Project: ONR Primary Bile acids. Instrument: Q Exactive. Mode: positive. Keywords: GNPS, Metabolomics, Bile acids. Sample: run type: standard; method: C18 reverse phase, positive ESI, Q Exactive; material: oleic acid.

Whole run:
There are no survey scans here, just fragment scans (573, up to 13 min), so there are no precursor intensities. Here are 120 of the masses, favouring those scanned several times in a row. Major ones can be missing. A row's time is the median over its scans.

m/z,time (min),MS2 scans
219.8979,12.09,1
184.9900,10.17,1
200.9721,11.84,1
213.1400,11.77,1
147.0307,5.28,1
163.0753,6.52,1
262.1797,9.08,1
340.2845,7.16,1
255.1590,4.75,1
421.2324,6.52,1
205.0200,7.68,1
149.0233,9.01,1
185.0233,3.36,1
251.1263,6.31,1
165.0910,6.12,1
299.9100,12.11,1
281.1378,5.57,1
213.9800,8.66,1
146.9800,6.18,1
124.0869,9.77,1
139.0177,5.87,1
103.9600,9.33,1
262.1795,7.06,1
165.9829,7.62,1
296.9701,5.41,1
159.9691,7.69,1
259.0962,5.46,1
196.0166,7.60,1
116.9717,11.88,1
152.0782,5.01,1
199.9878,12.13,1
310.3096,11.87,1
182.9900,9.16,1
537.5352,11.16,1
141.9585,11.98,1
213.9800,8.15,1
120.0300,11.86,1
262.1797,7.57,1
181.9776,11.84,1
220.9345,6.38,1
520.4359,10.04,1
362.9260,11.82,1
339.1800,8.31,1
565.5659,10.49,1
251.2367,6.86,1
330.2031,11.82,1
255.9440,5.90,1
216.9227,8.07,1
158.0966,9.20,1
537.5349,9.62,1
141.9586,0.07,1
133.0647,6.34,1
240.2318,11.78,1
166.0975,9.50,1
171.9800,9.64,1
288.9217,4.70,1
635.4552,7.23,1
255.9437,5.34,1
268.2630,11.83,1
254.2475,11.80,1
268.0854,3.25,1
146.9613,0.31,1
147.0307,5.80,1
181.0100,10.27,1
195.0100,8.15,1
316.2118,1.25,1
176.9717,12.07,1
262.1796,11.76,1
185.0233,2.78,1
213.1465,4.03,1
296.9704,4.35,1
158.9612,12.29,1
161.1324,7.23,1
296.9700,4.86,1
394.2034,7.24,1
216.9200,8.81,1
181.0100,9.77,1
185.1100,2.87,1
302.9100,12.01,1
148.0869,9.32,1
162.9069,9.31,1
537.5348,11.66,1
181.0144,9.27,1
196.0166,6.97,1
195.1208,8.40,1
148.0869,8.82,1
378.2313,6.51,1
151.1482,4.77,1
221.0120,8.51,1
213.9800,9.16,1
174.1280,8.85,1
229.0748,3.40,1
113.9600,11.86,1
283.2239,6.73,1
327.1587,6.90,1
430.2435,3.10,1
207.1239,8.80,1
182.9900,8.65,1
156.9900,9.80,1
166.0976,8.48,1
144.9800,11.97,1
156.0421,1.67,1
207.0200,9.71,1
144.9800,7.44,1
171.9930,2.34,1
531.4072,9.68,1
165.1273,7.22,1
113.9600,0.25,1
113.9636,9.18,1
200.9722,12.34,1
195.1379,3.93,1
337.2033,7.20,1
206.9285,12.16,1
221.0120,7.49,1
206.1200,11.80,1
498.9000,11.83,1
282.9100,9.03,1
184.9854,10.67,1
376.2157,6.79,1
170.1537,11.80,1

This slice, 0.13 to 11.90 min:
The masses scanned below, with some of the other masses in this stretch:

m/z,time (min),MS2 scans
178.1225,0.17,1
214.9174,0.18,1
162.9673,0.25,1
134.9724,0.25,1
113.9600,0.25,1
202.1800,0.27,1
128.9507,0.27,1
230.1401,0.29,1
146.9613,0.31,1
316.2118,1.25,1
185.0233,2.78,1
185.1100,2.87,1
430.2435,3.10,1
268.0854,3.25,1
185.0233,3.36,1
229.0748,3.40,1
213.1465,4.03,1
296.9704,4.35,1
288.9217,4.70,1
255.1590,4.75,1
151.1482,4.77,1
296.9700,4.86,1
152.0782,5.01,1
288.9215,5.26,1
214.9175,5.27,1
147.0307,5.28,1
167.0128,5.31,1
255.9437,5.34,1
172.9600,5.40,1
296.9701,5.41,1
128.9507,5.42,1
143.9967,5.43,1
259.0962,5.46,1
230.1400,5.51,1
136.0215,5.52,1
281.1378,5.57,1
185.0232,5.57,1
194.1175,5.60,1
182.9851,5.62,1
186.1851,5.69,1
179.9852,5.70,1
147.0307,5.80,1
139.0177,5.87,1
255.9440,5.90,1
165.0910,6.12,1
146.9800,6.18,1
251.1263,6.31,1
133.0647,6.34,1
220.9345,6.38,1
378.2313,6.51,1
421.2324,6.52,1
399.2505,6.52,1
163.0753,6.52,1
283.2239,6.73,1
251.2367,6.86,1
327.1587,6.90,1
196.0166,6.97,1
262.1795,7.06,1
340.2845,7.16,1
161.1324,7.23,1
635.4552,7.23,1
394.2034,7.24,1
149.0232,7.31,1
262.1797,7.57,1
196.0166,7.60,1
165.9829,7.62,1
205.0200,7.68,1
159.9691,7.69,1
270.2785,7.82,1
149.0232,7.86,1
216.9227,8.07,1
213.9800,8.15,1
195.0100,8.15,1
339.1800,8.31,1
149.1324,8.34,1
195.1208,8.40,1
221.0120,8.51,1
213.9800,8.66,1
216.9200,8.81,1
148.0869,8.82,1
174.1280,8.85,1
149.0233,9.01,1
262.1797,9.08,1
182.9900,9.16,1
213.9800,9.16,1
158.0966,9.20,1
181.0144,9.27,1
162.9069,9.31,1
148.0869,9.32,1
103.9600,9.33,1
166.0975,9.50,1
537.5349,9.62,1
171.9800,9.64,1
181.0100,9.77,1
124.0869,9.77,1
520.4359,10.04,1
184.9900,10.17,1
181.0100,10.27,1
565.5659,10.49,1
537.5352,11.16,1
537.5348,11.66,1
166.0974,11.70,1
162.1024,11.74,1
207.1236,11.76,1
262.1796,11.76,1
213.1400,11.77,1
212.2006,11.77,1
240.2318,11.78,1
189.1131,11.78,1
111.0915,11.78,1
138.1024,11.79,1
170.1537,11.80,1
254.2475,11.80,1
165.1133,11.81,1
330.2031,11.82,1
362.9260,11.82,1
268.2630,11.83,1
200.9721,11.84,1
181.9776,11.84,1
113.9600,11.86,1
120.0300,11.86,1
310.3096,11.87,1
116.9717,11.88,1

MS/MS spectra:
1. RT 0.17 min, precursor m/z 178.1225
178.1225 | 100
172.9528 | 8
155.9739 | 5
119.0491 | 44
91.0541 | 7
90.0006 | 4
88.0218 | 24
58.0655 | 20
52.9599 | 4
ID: Ion formula C11H16NO+; adduct and structure open. A better scan would help confirm this. Confidence 0.98.
Candidates for C11H16NO [M]+, with the chance of each: trimethyl(phenacyl)azanium, C[N+](C)(C)CC(=O)c1ccccc1: 0.35 | (2-formylphenyl)methyl-trimethylazanium, C[N+](C)(C)Cc1ccccc1C=O: 0.21 | (3-formylphenyl)methyl-trimethylazanium, C[N+](C)(C)Cc1cccc(C=O)c1: 0.06 | [(E)-2-(4-hydroxyphenyl)ethenyl]-trimethylazanium, C[N+](C)(C)C=Cc1ccc(O)cc1: 0.05 | (4-formylphenyl)methyl-trimethylazanium, C[N+](C)(C)Cc1ccc(C=O)cc1: 0.03 | other: 0.30
Peaks: 58.0655 = C3H8N+ | 91.0541 = C7H7+ | 119.0491 = C8H7O+ | 178.1225 = precursor

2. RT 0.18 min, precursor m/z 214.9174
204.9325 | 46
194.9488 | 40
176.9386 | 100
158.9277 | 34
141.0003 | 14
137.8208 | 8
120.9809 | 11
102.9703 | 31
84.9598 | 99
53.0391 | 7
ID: Reads as inorganic or metal-containing ion. Confidence 0.80.

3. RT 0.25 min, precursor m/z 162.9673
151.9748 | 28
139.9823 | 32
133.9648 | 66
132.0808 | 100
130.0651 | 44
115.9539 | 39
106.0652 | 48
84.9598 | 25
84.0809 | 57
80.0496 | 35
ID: Reads as inorganic or metal-containing ion. A better scan would help confirm this. Confidence 0.78.

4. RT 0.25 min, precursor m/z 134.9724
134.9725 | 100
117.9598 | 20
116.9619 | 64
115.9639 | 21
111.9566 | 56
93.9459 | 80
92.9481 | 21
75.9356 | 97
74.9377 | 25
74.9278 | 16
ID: Reads as inorganic or metal-containing ion. Confidence 0.80.

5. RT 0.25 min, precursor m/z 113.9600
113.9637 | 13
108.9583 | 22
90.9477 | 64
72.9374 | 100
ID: Reads as inorganic or metal-containing ion. Confidence 0.80.

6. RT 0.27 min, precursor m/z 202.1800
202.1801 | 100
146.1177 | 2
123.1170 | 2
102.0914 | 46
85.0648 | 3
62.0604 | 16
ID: Likely 4-Hydroxy-1-(2-hydroxyethyl)-2,2,6,6-tetramethylpiperidine, CC1(C)CC(O)CC(C)(C)N1CCO (C11H23NO2, [M+H]+). Confidence 0.78. Class: Piperidines.
Candidates for C11H23NO2 [M+H]+, with the chance of each: 4-Hydroxy-1-(2-hydroxyethyl)-2,2,6,6-tetramethylpiperidine, CC1(C)CC(O)CC(C)(C)N1CCO: 0.78 | 1-(2-hydroxyethyl)-2,2,5,6-tetramethylpiperidin-4-ol, CC1C(O)CC(C)(C)N(CCO)C1C: 0.04 | 1-(2-hydroxyethyl)-2,2,5,5-tetramethylpiperidin-4-ol, CC1(C)CN(CCO)C(C)(C)CC1O: 0.04 | other: 0.14
Peaks: 62.0604 = C2H8NO+ | 85.0648 = C5H9O+ | 102.0914 = C5H12NO+ | 123.1170 = C9H15+ | 202.1801 = precursor

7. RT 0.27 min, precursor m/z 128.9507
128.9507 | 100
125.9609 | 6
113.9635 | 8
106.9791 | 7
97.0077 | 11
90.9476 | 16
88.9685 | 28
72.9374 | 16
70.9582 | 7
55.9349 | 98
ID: Reads as inorganic or metal-containing ion. Confidence 0.80.

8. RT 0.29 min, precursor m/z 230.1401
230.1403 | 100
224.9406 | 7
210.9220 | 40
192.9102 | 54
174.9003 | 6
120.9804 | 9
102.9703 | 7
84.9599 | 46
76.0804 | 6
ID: Reads as inorganic or metal-containing ion. A better scan would help confirm this. Confidence 0.78.

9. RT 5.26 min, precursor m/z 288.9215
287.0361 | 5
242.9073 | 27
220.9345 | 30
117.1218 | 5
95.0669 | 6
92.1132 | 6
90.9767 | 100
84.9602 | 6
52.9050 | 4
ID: Reads as inorganic or metal-containing ion. A better scan would help confirm this. Confidence 0.78.

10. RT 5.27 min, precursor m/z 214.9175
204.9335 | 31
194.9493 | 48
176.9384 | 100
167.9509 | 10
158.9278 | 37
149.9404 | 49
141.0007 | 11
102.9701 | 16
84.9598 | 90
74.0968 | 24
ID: Reads as inorganic or metal-containing ion. Confidence 0.80.

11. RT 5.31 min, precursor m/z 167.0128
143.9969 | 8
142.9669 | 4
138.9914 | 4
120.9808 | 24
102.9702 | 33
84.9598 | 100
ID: Reads as inorganic or metal-containing ion. Confidence 0.80.

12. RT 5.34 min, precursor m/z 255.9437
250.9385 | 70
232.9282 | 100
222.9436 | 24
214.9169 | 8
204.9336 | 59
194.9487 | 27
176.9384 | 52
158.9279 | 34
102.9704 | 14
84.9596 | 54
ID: Reads as inorganic or metal-containing ion. Confidence 0.80.

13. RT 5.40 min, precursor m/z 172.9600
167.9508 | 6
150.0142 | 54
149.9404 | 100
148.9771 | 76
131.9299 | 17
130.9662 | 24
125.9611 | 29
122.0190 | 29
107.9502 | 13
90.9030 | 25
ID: Reads as inorganic or metal-containing ion. Confidence 0.80.

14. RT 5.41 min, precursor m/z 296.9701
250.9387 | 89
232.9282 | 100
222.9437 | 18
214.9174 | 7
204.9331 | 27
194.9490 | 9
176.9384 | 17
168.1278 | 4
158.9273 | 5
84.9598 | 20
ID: Reads as inorganic or metal-containing ion. Confidence 0.80.

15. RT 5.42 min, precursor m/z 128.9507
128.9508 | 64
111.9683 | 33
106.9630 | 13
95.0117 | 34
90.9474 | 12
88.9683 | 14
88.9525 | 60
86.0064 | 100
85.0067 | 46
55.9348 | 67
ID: Reads as inorganic or metal-containing ion. A better scan would help confirm this. Confidence 0.78.

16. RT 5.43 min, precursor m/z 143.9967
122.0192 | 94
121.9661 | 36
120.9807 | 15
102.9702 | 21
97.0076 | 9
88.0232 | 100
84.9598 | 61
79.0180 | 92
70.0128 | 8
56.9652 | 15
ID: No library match. No formula scored well.

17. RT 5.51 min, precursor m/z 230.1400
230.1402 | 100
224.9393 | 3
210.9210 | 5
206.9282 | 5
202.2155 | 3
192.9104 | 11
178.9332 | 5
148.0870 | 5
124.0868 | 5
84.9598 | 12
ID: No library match. No formula scored well.

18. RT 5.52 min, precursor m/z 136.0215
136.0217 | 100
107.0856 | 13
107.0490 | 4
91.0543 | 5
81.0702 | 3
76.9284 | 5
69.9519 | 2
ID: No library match. No formula scored well.

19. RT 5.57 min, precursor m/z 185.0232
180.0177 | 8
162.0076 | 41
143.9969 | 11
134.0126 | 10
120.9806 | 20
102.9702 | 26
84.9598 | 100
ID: Reads as calcium adduct ion (CaC5H9N2O3+). Confidence 0.93.

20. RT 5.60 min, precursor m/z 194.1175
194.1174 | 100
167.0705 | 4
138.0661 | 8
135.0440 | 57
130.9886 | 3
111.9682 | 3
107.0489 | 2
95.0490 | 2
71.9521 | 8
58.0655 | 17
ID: Ion C11H16NO2+, likely [M]+ of C11H16NO2; structure open. Confidence 0.79.
Candidates for C11H16NO2 [M]+, with the chance of each: (4-carboxyphenyl)methyl-trimethylazanium, C[N+](C)(C)Cc1ccc(C(=O)O)cc1: 0.48 | (3-carboxyphenyl)methyl-trimethylazanium, C[N+](C)(C)Cc1cccc(C(=O)O)c1: 0.03 | other: 0.49
Peaks: 58.0655 = C3H8N+ | 107.0489 = C7H7O+ | 135.0440 = C8H7O2+ | 194.1174 = precursor

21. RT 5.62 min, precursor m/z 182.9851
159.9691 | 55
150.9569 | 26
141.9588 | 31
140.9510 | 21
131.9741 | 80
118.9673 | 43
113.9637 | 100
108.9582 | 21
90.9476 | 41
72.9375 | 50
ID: Reads as inorganic or metal-containing ion. Confidence 0.80.

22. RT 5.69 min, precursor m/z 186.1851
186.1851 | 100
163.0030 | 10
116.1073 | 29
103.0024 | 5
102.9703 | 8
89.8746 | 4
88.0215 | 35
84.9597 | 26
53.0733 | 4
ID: Ion C11H24NO+, likely [M+H]+ of C11H23NO; structure open.

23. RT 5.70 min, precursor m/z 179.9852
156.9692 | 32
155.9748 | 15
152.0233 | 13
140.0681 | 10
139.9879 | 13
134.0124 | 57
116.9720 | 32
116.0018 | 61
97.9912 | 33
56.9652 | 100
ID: Reads as inorganic or metal-containing ion. Confidence 0.80.

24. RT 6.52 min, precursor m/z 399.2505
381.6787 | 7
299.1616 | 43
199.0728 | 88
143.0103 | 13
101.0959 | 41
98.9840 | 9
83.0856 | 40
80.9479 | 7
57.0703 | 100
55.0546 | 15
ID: Tri(butoxyethyl)phosphate, CCCCOCCOP(=O)(OCCOCCCC)OCCOCCCC; C18H39O7P, [M+H]+. No standard was run. Confidence 0.96. Class: Organic phosphoric acids and derivatives.
Candidates for C18H39O7P [M+H]+, with the chance of each: Tri(butoxyethyl)phosphate, CCCCOCCOP(=O)(OCCOCCCC)OCCOCCCC: 0.96 | other: 0.04
Peaks: 55.0546 = C4H7+ | 57.0703 = C4H9+ from *CCCC | 83.0856 = C6H11+ | 98.9840 = H4O4P+ | 101.0959 = C6H13O+ from *CCOCCCC | 143.0103 = C2H8O5P+ | 199.0728 = C6H16O5P+ | 299.1616 = C12H28O6P+ from *OP(=O)(OCCOCCCC)OCCOCCCC

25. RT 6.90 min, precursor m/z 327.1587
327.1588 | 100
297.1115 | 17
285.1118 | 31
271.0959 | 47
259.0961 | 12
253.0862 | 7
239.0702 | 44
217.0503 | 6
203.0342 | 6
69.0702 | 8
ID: Ion C20H23O4+, likely [M+H]+ of C20H22O4; structure open. Confidence 0.99. Class: Coumarins and derivatives.
Candidates for C20H22O4 [M+H]+, with the chance of each: Dentatin, C=CC(C)(C)c1c2c(c(OC)c3ccc(=O)oc13)C=CC(C)(C)O2: 0.40 | C=CC(C)(C)c1c(OC)c2c(c3ccc(=O)oc13)OC(C)(C)C=C2: 0.24 | other: 0.36
Peaks: 69.0702 = C5H9+ | 203.0342 = C11H7O4+ | 217.0503 = C12H9O4+ | 239.0702 = C15H11O3+ | 253.0862 = C16H13O3+ | 259.0961 = C15H15O4+ | 271.0959 = C16H15O4+ | 285.1118 = C17H17O4+ | 297.1115 = C18H17O4+ | 327.1588 = precursor

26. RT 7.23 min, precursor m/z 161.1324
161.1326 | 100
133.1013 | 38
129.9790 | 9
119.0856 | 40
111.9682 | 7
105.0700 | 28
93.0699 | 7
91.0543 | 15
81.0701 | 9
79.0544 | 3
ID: Ion formula C12H17+; adduct and structure open. Confidence 0.99.
Peaks: 79.0544 = C6H7+ | 81.0701 = C6H9+ | 91.0543 = C7H7+ | 93.0699 = C7H9+ | 105.0700 = C8H9+ | 119.0856 = C9H11+ | 133.1013 = C10H13+ | 161.1326 = precursor

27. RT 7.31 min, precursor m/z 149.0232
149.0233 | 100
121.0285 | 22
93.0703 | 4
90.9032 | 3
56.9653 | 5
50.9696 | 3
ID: Ion formula C8H5O3+; adduct and structure open. Confidence 0.96.
Peaks: 121.0285 = C7H5O2+ | 149.0233 = precursor

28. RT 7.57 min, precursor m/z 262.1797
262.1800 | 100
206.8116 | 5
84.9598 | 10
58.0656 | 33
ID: Ion formula C16H24NO2+; adduct and structure open. Confidence 0.93.
Peaks: 58.0656 = C3H8N+ | 262.1800 = precursor

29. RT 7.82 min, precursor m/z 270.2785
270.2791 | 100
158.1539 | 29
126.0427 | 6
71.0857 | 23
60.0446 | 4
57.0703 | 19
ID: Ion C17H36NO+, likely [M+H]+ of C17H35NO; structure open. Confidence 0.97.
Candidates for C17H35NO [M+H]+, with the chance of each: N,N-bis(2-ethylhexyl)formamide, CCCCC(CC)CN(C=O)CC(CC)CCCC: 0.28 | N,N-dioctylformamide, CCCCCCCCN(C=O)CCCCCCCC: 0.06 | N-octylnonanamide, CCCCCCCCNC(=O)CCCCCCCC: 0.04 | other: 0.62
Peaks: 57.0703 = C4H9+ | 60.0446 = C2H6NO+ | 71.0857 = C5H11+ | 158.1539 = C9H20NO+ | 270.2791 = precursor

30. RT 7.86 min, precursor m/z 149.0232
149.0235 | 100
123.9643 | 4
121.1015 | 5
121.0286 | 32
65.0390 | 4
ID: Ion formula C8H5O3+; adduct and structure open. Confidence 0.99.
Peaks: 65.0390 = C5H5+ | 121.0286 = C7H5O2+ | 149.0235 = precursor

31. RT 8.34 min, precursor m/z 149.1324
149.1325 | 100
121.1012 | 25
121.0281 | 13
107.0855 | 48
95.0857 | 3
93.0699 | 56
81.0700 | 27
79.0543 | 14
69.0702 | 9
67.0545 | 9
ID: Ion formula C11H17+; adduct and structure open. Confidence 1.00.
Peaks: 67.0545 = C5H7+ | 69.0702 = C5H9+ | 79.0543 = C6H7+ | 81.0700 = C6H9+ | 93.0699 = C7H9+ | 95.0857 = C7H11+ | 107.0855 = C8H11+ | 121.1012 = C9H13+ | 149.1325 = precursor

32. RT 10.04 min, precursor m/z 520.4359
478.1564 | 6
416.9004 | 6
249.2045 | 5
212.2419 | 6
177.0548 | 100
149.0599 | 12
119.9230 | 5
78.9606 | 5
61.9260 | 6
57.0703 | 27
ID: Ion formula C32H58NO4+; adduct and structure open. Confidence 0.99. Class: Cinnamic acids and derivatives.
Candidates for C32H54O4 [M+NH4]+, with the chance of each: Docosyl trans-ferulate, CCCCCCCCCCCCCCCCCCCCCCOC(=O)C=Cc1ccc(O)c(OC)c1: 0.22 | other: 0.78
Peaks: 57.0703 = C4H9+ | 149.0599 = C9H9O2+ | 177.0548 = C10H9O3+

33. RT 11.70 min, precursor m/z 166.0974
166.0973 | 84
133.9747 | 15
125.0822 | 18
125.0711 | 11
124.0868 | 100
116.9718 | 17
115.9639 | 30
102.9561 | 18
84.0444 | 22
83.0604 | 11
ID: Ion C8H12N3O+, likely [M+H]+ of C8H11N3O; structure open. Confidence 0.92.
Peaks: 83.0604 = C4H7N2+ | 84.0444 = C4H6NO+ | 124.0868 = C6H10N3+ | 125.0711 = C6H9N2O+ | 166.0973 = precursor

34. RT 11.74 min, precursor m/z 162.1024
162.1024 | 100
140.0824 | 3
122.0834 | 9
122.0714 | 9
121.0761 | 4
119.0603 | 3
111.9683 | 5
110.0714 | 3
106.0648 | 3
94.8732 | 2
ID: Ion formula C9H12N3+; adduct and structure open. Confidence 0.99.
Peaks: 106.0648 = C7H8N+ | 110.0714 = C5H8N3+ | 119.0603 = C7H7N2+ | 121.0761 = C7H9N2+ | 122.0714 = C6H8N3+ | 122.0834 = C7H10N2+• | 162.1024 = precursor

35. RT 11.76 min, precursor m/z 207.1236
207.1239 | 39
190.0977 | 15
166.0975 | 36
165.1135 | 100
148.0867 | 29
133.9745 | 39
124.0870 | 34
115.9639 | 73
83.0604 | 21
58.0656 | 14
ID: Ion formula C10H15N4O+; adduct and structure open. Confidence 0.95.
Peaks: 58.0656 = C3H8N+ | 83.0604 = C4H7N2+ | 124.0870 = C6H10N3+ | 148.0867 = C8H10N3+ | 165.1135 = C8H13N4+ | 166.0975 = C8H12N3O+ | 190.0977 = C10H12N3O+ | 207.1239 = precursor

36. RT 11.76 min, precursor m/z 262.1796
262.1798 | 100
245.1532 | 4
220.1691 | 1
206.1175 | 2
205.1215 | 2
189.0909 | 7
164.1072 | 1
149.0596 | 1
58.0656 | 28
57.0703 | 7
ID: Ion formula C16H24NO2+; adduct and structure open. Confidence 1.00.
Peaks: 57.0703 = C4H9+ | 58.0656 = C3H8N+ | 149.0596 = C9H9O2+ | 164.1072 = C10H14NO+ | 189.0909 = C12H13O2+ | 205.1215 = C13H17O2+ | 206.1175 = C12H16NO2+ | 220.1691 = C14H22NO+ | 245.1532 = C16H21O2+ | 262.1798 = precursor

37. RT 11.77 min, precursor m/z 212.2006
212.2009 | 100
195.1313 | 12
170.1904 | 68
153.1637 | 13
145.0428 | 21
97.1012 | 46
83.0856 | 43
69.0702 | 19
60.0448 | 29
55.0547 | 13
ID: Ion formula C13H26NO+; adduct and structure open. Confidence 1.00.
Peaks: 55.0547 = C4H7+ | 60.0448 = C2H6NO+ | 69.0702 = C5H9+ | 83.0856 = C6H11+ | 97.1012 = C7H13+ | 153.1637 = C11H21+ | 170.1904 = C11H24N+ | 212.2009 = precursor

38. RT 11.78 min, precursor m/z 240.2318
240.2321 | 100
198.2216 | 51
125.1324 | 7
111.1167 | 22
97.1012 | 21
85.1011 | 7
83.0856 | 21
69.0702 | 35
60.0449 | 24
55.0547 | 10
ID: Ion formula C15H30NO+; adduct and structure open. Confidence 1.00.
Peaks: 55.0547 = C4H7+ | 60.0449 = C2H6NO+ | 69.0702 = C5H9+ | 83.0856 = C6H11+ | 85.1011 = C6H13+ | 97.1012 = C7H13+ | 111.1167 = C8H15+ | 125.1324 = C9H17+ | 198.2216 = C13H28N+ | 240.2321 = precursor

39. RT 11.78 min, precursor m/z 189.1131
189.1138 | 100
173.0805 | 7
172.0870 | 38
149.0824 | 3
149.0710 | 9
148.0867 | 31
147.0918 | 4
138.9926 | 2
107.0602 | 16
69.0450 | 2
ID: Ion formula C10H13N4+; adduct and structure open. Confidence 1.00.
Peaks: 69.0450 = C3H5N2+ | 107.0602 = C6H7N2+ | 147.0918 = C9H11N2+ | 148.0867 = C8H10N3+ | 149.0824 = C7H9N4+ | 172.0870 = C10H10N3+ | 189.1138 = precursor

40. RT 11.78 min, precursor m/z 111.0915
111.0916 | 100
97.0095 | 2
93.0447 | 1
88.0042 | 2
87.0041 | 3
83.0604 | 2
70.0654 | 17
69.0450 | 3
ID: Ion formula C6H11N2+; adduct and structure open. Confidence 1.00.
Peaks: 69.0450 = C3H5N2+ | 70.0654 = C4H8N+ | 83.0604 = C4H7N2+ | 111.0916 = precursor

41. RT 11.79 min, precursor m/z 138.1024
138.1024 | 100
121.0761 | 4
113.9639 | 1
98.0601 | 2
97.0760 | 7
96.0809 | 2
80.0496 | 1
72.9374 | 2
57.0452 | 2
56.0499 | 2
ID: Ion formula C7H12N3+; adduct and structure open. Confidence 1.00.
Peaks: 56.0499 = C3H6N+ | 57.0452 = C2H5N2+ | 80.0496 = C5H6N+ | 96.0809 = C6H10N+ | 97.0760 = C5H9N2+ | 121.0761 = C7H9N2+ | 138.1024 = precursor

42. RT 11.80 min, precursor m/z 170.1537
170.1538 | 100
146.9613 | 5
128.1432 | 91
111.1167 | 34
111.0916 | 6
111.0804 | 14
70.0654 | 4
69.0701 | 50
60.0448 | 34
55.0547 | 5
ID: Ion formula C10H20NO+; adduct and structure open. Confidence 1.00.
Peaks: 55.0547 = C4H7+ | 60.0448 = C2H6NO+ | 69.0701 = C5H9+ | 70.0654 = C4H8N+ | 111.0804 = C7H11O+ | 111.1167 = C8H15+ | 128.1432 = C8H18N+ | 170.1538 = precursor

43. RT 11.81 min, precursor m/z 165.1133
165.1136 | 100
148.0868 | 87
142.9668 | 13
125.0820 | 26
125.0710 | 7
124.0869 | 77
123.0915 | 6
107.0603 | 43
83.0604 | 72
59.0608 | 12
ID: Ion formula C8H13N4+; adduct and structure open. Confidence 1.00.
Peaks: 59.0608 = C2H7N2+ | 83.0604 = C4H7N2+ | 107.0603 = C6H7N2+ | 123.0915 = C7H11N2+ | 124.0869 = C6H10N3+ | 125.0820 = C5H9N4+ | 148.0868 = C8H10N3+ | 165.1136 = precursor

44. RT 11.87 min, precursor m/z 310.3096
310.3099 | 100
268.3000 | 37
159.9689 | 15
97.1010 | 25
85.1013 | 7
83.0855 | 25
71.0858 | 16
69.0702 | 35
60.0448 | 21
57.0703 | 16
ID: Ion formula C20H40NO+; adduct and structure open. Confidence 1.00.
Peaks: 57.0703 = C4H9+ | 60.0448 = C2H6NO+ | 69.0702 = C5H9+ | 71.0858 = C5H11+ | 83.0855 = C6H11+ | 85.1013 = C6H13+ | 97.1010 = C7H13+ | 268.3000 = C18H38N+ | 310.3099 = precursor

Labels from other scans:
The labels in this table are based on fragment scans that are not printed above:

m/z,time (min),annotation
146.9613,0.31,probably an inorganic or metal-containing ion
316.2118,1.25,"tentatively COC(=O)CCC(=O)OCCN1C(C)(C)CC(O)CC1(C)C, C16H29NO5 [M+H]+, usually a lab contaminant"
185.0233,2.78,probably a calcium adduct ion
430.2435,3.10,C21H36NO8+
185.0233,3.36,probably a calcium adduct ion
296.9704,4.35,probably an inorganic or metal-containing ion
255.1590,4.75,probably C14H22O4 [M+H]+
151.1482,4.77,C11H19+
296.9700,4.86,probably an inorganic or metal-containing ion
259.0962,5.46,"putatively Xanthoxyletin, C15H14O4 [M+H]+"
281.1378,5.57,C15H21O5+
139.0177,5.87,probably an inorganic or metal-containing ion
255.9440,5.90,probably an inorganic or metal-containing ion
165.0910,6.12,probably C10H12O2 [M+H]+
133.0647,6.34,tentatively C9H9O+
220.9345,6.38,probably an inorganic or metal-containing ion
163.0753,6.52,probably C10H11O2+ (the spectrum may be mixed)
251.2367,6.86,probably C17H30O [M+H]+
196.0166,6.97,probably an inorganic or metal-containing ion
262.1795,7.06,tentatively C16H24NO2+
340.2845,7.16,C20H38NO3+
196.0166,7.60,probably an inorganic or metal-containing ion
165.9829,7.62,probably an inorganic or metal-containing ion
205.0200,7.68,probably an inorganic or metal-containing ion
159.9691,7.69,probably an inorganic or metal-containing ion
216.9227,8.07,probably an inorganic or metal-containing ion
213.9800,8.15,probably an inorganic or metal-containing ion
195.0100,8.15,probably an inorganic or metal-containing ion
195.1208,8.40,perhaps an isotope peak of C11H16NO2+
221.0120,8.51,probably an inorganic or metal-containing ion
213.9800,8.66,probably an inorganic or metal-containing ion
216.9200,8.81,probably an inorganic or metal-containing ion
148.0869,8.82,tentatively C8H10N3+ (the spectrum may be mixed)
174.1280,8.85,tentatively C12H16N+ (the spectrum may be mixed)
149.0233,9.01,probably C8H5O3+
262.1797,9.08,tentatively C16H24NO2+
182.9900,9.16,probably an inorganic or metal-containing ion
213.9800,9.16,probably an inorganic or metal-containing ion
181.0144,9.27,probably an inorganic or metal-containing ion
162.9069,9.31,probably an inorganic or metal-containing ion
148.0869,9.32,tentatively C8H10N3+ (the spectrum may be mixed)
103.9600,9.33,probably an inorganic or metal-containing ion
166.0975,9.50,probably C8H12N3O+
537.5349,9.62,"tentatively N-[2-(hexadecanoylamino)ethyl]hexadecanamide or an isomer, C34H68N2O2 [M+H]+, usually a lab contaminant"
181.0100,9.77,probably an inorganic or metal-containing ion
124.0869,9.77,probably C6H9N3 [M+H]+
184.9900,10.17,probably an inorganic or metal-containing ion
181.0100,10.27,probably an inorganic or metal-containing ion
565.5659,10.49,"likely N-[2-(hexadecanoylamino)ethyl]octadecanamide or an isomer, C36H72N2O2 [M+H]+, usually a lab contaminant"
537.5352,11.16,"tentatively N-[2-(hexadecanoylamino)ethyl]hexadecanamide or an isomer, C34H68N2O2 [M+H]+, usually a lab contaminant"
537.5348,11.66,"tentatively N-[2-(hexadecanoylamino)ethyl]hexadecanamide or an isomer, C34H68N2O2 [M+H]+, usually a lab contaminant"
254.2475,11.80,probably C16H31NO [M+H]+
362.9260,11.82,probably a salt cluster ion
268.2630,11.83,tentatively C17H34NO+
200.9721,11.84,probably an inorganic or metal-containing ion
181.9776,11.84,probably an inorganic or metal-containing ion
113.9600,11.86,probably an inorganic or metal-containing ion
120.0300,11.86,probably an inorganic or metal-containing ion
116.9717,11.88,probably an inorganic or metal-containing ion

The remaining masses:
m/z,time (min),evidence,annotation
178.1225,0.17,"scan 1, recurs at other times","probably C11H16NO+ (perhaps background, or a peak's tail)"
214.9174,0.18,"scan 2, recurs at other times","probably an inorganic or metal-containing ion (perhaps background, or a peak's tail)"
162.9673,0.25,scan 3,probably an inorganic or metal-containing ion
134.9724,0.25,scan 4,probably an inorganic or metal-containing ion
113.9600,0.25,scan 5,probably an inorganic or metal-containing ion
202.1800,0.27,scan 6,"likely 4-Hydroxy-1-(2-hydroxyethyl)-2,2,6,6-tetramethylpiperidine, C11H23NO2 [M+H]+, usually a lab contaminant"
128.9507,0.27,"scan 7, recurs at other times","probably an inorganic or metal-containing ion (perhaps background, or a peak's tail)"
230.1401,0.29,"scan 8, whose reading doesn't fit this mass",unassigned
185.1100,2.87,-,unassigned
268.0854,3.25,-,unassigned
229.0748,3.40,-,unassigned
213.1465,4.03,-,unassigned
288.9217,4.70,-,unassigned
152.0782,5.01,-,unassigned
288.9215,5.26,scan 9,probably an inorganic or metal-containing ion
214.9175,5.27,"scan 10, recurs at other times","probably an inorganic or metal-containing ion (perhaps background, or a peak's tail)"
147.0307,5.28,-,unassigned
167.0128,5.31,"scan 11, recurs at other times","probably an inorganic or metal-containing ion (perhaps background, or a peak's tail)"
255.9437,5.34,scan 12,probably an inorganic or metal-containing ion
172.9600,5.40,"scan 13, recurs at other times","probably an inorganic or metal-containing ion (perhaps background, or a peak's tail)"
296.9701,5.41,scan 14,probably an inorganic or metal-containing ion
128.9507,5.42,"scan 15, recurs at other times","probably an inorganic or metal-containing ion (perhaps background, or a peak's tail)"
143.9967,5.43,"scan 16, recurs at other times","unassigned (perhaps background, or a peak's tail)"
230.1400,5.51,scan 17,unassigned
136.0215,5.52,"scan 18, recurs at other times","unassigned (perhaps background, or a peak's tail)"
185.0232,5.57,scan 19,probably a calcium adduct ion
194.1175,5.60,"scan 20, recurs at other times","probably C11H16NO2 [M]+ (perhaps background, or a peak's tail)"
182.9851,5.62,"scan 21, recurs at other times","probably an inorganic or metal-containing ion (perhaps background, or a peak's tail)"
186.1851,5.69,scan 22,probably C11H23NO [M+H]+
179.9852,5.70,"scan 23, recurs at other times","probably an inorganic or metal-containing ion (perhaps background, or a peak's tail)"
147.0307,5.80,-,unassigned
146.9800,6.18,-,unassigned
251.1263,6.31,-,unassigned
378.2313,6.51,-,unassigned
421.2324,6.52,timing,"probably [M+Na]+ of the molecule that gives 399.2505 (Tri(butoxyethyl)phosphate), usually a lab contaminant"
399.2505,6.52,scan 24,"Tri(butoxyethyl)phosphate, C18H39O7P [M+H]+, usually a lab contaminant"
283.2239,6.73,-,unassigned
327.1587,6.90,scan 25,probably C20H22O4 [M+H]+
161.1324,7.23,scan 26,C12H17+
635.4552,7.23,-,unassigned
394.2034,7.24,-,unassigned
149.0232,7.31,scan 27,C8H5O3+
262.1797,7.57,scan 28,C16H24NO2+
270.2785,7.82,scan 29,probably C17H35NO [M+H]+
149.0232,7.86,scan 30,C8H5O3+
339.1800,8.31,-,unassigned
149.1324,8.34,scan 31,C11H17+
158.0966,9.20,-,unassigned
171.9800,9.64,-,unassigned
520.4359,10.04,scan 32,C32H58NO4+
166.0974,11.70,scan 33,probably C8H11N3O [M+H]+
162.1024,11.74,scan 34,C9H12N3+
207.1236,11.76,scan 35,C10H15N4O+
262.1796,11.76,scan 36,C16H24NO2+
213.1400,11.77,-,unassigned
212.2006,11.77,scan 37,C13H26NO+
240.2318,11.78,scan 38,C15H30NO+
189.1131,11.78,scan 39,C10H13N4+
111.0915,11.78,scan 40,C6H11N2+
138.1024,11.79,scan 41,C7H12N3+
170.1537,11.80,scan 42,C10H20NO+
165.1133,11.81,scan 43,C8H13N4+
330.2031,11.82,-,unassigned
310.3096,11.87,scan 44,C20H40NO+

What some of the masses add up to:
- At 6.52 min, 2 masses probably come from one molecule, Tri(butoxyethyl)phosphate (C18H39O7P), usually a lab contaminant: 399.2505 [M+H]+ and 421.2324 [M+Na]+.